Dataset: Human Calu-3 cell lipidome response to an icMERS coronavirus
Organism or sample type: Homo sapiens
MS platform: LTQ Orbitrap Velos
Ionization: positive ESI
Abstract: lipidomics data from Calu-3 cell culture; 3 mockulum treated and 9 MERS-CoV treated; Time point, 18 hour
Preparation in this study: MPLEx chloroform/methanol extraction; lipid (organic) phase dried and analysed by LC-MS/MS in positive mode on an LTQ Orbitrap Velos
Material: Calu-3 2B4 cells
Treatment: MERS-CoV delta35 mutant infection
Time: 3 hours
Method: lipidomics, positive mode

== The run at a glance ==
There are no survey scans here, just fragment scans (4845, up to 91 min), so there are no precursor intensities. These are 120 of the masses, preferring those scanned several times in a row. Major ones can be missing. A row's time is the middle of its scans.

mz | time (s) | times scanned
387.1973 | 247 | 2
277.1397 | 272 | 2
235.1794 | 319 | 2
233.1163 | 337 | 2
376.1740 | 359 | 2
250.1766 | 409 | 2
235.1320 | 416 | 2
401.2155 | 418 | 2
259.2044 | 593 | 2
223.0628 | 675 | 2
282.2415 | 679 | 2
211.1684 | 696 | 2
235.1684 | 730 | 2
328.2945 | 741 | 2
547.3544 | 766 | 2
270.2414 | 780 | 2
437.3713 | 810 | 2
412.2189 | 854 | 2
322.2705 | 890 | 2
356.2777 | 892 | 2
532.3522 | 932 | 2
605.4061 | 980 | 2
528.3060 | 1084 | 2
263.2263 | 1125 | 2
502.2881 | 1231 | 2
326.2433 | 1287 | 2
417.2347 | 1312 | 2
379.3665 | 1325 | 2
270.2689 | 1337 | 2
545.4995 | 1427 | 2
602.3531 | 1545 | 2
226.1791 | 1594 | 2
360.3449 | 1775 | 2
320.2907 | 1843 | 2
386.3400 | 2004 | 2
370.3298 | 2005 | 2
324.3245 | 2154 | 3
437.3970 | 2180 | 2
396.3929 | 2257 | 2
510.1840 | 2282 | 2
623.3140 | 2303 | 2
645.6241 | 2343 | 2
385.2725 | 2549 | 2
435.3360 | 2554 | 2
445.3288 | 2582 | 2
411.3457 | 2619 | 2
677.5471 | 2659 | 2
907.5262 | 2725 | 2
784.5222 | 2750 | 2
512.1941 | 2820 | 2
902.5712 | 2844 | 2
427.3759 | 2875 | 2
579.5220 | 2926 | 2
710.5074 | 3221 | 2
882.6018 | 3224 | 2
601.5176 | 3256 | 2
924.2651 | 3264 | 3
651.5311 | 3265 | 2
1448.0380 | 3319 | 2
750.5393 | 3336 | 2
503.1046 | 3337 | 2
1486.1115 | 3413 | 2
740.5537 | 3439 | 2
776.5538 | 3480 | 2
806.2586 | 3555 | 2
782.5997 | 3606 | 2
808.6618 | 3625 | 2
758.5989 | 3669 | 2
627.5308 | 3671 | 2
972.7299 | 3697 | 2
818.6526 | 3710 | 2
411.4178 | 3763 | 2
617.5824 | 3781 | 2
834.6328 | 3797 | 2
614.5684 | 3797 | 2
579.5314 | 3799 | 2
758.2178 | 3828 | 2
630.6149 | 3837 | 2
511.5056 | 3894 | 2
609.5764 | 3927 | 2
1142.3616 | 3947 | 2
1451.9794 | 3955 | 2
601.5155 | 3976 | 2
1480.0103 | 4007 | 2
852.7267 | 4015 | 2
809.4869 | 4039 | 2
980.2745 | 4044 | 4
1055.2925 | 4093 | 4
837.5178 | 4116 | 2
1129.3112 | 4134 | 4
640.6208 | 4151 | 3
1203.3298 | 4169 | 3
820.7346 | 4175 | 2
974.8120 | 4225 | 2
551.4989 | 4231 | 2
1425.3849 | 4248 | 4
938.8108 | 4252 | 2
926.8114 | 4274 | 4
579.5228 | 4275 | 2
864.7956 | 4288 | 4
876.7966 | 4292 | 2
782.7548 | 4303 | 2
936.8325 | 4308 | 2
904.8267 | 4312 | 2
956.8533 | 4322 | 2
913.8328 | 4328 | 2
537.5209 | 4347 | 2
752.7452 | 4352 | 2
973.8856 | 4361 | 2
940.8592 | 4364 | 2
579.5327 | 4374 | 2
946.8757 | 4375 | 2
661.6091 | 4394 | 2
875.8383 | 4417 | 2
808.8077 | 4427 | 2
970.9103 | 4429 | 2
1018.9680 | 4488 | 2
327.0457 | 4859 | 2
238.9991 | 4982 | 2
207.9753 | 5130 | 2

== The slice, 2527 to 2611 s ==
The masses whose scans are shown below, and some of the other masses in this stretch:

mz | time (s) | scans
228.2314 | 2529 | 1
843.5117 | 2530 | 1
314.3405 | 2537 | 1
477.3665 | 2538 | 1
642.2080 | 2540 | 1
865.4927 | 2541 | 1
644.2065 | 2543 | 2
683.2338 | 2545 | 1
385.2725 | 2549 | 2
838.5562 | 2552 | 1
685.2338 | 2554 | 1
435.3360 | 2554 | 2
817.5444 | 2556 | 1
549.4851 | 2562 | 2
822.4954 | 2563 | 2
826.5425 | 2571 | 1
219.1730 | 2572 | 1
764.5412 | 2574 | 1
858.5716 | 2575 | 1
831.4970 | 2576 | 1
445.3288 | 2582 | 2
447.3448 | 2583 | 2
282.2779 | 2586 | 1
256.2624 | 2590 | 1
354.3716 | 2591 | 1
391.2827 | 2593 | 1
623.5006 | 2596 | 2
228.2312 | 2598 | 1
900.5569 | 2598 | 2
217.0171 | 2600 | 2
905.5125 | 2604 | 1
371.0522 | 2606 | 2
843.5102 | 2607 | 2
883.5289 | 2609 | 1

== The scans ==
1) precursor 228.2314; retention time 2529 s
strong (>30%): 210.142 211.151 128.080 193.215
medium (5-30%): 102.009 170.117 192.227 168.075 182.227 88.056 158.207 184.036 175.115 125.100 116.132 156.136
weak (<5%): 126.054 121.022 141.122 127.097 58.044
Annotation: Tentative composition C14H30NO+. This scan alone may not settle the call. Some main peaks are unassigned, so the spectrum may be mixed.

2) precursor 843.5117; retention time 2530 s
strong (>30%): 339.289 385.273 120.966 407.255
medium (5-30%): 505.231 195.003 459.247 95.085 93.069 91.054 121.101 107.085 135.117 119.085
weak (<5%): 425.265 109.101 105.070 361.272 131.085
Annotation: Tentative composition C46H77NaO10P+.
Peaks: 505.231 C25H39NaO7P+; 459.247 C21H41NaO7P+; 385.273 C25H37O3+; 339.289 C21H39O3+; 195.003 C3H9NaO6P+; 135.117 C10H15+; 131.085 C10H11+; 121.101 C9H13+; 119.085 C9H11+; 109.101 C8H13+; 107.085 C8H11+; 105.070 C8H9+; 95.085 C7H11+; 93.069 C7H9+; 91.054 C7H7+

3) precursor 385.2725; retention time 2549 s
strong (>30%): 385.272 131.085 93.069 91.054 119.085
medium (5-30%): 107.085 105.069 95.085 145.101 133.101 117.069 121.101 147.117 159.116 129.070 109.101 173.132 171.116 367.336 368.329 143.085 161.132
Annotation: The ion is C25H37O3+. Estimated probability 1.00.
Peaks: 385.272 C25H37O3+ (precursor); 173.132 C13H17+; 171.116 C13H15+; 161.132 C12H17+; 159.116 C12H15+; 147.117 C11H15+; 145.101 C11H13+; 143.085 C11H11+; 133.101 C10H13+; 131.085 C10H11+; 129.070 C10H9+; 121.101 C9H13+; 119.085 C9H11+; 117.069 C9H9+; 109.101 C8H13+; 107.085 C8H11+; 105.069 C8H9+; 95.085 C7H11+; 93.069 C7H9+; 91.054 C7H7+

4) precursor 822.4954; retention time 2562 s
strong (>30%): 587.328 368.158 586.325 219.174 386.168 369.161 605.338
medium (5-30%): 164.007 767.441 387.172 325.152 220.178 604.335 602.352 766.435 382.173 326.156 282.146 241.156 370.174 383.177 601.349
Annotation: C48H69N3NaO7+; most likely C48H69N3O7 as [M+Na]+. No structure assigned. This scan alone may not settle the call. Estimated probability 0.77.
Peaks: 387.172 C27H24NaO+; 386.168 C18H25N3NaO5+; 382.173 C19H25N3NaO4+; 370.174 C18H25N3NaO4+; 368.158 C18H23N3NaO4+; 325.152 C17H22N2NaO3+; 282.146 C16H21NNaO2+; 241.156 C15H22NaO+; 219.174 C15H23O+; 164.007 C4H3N3NaO3+
Candidates for C48H69N3O7 [M+Na]+, with the chance of each: CC(C)(C)c1cc(Cn2c(=O)n(Cc3cc(C(C)(C)C)c(O)c(C(C)(C)C)c3)c(=O)n(Cc3cc(C(C)(C)C)c(O)c(C(C)(C)CO)c3)c2=O)cc(C(C)(C)C)c1O (in silico) (5%); CC(C)(C)c1cc(Cn2c(=O)n(Cc3cc(C(C)(C)C)c(O)c(C(C)(C)C)c3)c(=O)n(C(O)c3cc(C(C)(C)C)c(O)c(C(C)(C)C)c3)c2=O)cc(C(C)(C)C)c1O (in silico) (3%); CC(C)(C)c1cc(Cn2c(=O)n(Cc3cc(C(C)(C)C)c(O)c(C(C)(C)C)c3)c(=O)n(Cc3cc(C(C)(C)C)c(O)c(C(C)(C)C)c3O)c2=O)cc(C(C)(C)C)c1O (in silico) (3%); other (89%)

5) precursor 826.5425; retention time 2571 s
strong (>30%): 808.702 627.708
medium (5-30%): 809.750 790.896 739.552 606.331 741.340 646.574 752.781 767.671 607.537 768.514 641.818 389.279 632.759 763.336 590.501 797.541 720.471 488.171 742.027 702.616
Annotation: Tentative composition C41H81NO13P+. This ion alone may not settle the call. Some main peaks are unassigned, so the spectrum may be mixed.

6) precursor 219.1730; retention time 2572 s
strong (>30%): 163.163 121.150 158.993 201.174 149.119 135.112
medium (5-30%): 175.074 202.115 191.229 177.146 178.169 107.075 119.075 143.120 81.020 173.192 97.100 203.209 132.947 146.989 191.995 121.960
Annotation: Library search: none. No confident formula. Fragments with one fitting formula: 97.100 C7H13+.

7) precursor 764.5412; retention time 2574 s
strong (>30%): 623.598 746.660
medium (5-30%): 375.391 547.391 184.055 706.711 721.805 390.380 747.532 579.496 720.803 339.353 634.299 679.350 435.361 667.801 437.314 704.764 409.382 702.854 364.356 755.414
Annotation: Tentative composition C40H79NO10P+. This scan alone may not settle the call. Some main peaks are unassigned, so the spectrum may be mixed.

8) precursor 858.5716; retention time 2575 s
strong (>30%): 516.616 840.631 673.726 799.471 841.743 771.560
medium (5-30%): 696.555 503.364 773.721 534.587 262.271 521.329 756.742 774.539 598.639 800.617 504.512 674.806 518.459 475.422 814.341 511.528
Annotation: Tentative composition C48H81N3O8P+. This ion alone may not settle the call.

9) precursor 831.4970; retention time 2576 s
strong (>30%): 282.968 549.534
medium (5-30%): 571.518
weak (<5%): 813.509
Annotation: Tentative composition C41H77NaO13P+. This scan alone may not settle the call.

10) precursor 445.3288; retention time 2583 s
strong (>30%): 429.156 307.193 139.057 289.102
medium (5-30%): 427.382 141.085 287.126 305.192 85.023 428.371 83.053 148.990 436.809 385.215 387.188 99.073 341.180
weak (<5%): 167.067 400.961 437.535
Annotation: Tentative composition C28H45O4+. This scan alone may not settle the call. Some main peaks are unassigned, so the spectrum may be mixed.

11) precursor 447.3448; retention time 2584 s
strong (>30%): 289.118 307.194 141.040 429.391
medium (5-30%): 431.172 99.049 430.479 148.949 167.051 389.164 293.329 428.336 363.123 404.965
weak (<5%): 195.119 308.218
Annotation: Tentative composition C28H47O4+. Some main peaks are unassigned, so the spectrum may be mixed.

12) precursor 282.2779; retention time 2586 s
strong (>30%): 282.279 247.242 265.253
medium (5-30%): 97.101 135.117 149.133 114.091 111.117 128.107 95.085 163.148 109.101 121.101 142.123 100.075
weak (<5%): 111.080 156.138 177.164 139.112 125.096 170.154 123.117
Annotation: Tentatively the lipid FA 18:1 amide (C18H35NO, [M+H]+). Estimated probability 0.61.
Peaks: 282.279 C18H36NO+ (precursor); 265.253 C18H33O+ loss of NH3; 247.242 C18H31+ loss of H2O + NH3; 170.154 C10H20NO+; 156.138 C9H18NO+; 149.133 C11H17+; 142.123 C8H16NO+; 139.112 C9H15O+; 135.117 C10H15+; 128.107 C7H14NO+; 125.096 C8H13O+; 123.117 C9H15+; 121.101 C9H13+; 114.091 C6H12NO+; 111.117 C8H15+; 111.080 C7H11O+; 109.101 C8H13+; 100.075 C5H10NO+; 97.101 C7H13+; 95.085 C7H11+

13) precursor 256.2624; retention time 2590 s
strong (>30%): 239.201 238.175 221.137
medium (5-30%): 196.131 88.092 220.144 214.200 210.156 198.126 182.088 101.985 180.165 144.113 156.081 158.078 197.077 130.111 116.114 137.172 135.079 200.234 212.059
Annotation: Tentative composition C16H34NO+. Some main peaks are unassigned, so the spectrum may be mixed.

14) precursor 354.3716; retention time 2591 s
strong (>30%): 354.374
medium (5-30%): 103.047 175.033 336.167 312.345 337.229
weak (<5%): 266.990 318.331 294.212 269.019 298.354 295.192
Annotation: Tentative composition C23H48NO+. This scan alone may not settle the call.

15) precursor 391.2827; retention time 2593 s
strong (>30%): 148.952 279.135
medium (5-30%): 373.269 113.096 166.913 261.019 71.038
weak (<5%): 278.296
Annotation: Tentative composition C24H39O4+. Some main peaks are unassigned, so the spectrum may be mixed.

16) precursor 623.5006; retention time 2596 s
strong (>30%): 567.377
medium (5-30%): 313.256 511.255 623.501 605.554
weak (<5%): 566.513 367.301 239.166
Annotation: The ion is C41H67O4+. This scan alone may not settle the call. Some main peaks are unassigned, so the spectrum may be mixed.

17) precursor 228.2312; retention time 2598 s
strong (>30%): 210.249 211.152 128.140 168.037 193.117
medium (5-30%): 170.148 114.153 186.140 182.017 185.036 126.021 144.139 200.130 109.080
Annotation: Tentative composition C14H30NO+. This scan alone may not settle the call. Some main peaks are unassigned, so the spectrum may be mixed.

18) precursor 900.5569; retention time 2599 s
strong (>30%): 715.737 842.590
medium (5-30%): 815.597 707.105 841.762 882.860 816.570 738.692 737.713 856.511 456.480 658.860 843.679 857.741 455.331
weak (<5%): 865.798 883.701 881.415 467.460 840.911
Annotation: Tentative composition C47H83NO13P+. This ion alone may not settle the call.

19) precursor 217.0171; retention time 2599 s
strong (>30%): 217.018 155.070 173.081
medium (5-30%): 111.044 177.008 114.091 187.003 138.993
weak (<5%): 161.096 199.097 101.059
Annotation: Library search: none. No confident formula. Fragments with one fitting formula: 111.044 C6H7O2+.

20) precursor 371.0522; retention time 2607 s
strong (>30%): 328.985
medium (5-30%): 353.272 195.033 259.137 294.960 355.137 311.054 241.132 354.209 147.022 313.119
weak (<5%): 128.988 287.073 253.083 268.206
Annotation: Likely metal adduct ion. This scan alone may not settle the call. Estimated probability 0.76.

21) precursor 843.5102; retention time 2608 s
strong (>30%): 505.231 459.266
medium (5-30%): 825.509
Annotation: C46H77NaO10P+; most likely C46H77O10P as [M+Na]+. No structure assigned. This scan alone may not settle the call. Estimated probability 0.91.
Peaks: 505.231 C25H39NaO7P+

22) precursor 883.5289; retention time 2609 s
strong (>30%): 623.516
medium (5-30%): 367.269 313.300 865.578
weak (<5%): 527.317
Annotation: Probably PI 38:6, C47H79O13P, as [M+H]+. This scan alone may not settle the call. Estimated probability 0.90.
Peaks: 367.269 C18H39O7+

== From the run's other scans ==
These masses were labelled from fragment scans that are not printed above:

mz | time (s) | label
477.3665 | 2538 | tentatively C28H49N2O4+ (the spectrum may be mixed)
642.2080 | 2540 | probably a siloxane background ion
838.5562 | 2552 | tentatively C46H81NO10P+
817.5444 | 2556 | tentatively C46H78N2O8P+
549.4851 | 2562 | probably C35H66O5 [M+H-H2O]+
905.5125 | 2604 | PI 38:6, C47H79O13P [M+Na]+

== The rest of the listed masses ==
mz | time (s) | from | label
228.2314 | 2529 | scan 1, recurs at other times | tentatively C14H30NO+ (the spectrum may be mixed) (perhaps background, or a peak's tail)
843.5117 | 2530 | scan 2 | tentatively C46H77NaO10P+
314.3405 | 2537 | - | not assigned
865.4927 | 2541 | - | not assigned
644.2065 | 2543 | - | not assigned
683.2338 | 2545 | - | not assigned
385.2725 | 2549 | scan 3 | C25H37O3+
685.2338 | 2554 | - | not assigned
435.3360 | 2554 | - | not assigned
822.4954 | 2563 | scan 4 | probably C48H69N3O7 [M+Na]+
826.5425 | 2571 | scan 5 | tentatively C41H81NO13P+ (the spectrum may be mixed)
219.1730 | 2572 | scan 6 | not assigned
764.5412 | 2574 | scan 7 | tentatively C40H79NO10P+ (the spectrum may be mixed)
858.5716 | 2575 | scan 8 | tentatively C48H81N3O8P+
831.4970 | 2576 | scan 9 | tentatively C41H77NaO13P+
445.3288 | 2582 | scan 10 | tentatively C28H45O4+ (the spectrum may be mixed)
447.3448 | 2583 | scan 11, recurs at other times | tentatively C28H47O4+ (the spectrum may be mixed) (perhaps background, or a peak's tail)
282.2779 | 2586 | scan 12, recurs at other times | tentatively FA 18:1 amide, C18H35NO [M+H]+, usually a lab contaminant (perhaps background, or a peak's tail)
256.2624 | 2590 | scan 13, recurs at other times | tentatively C16H34NO+ (the spectrum may be mixed) (perhaps background, or a peak's tail)
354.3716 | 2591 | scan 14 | tentatively C23H48NO+
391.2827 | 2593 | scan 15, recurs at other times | tentatively C24H39O4+ (the spectrum may be mixed) (perhaps background, or a peak's tail)
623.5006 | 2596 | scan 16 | probably C41H67O4+ (the spectrum may be mixed)
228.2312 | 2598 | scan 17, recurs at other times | tentatively C14H30NO+ (the spectrum may be mixed) (perhaps background, or a peak's tail)
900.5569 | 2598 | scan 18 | tentatively C47H83NO13P+
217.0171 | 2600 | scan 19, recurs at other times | not assigned (perhaps background, or a peak's tail)
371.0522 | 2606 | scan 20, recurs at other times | probably a metal adduct ion (perhaps background, or a peak's tail)
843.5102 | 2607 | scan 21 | probably C46H77O10P [M+Na]+
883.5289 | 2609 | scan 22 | likely PI 38:6, C47H79O13P [M+H]+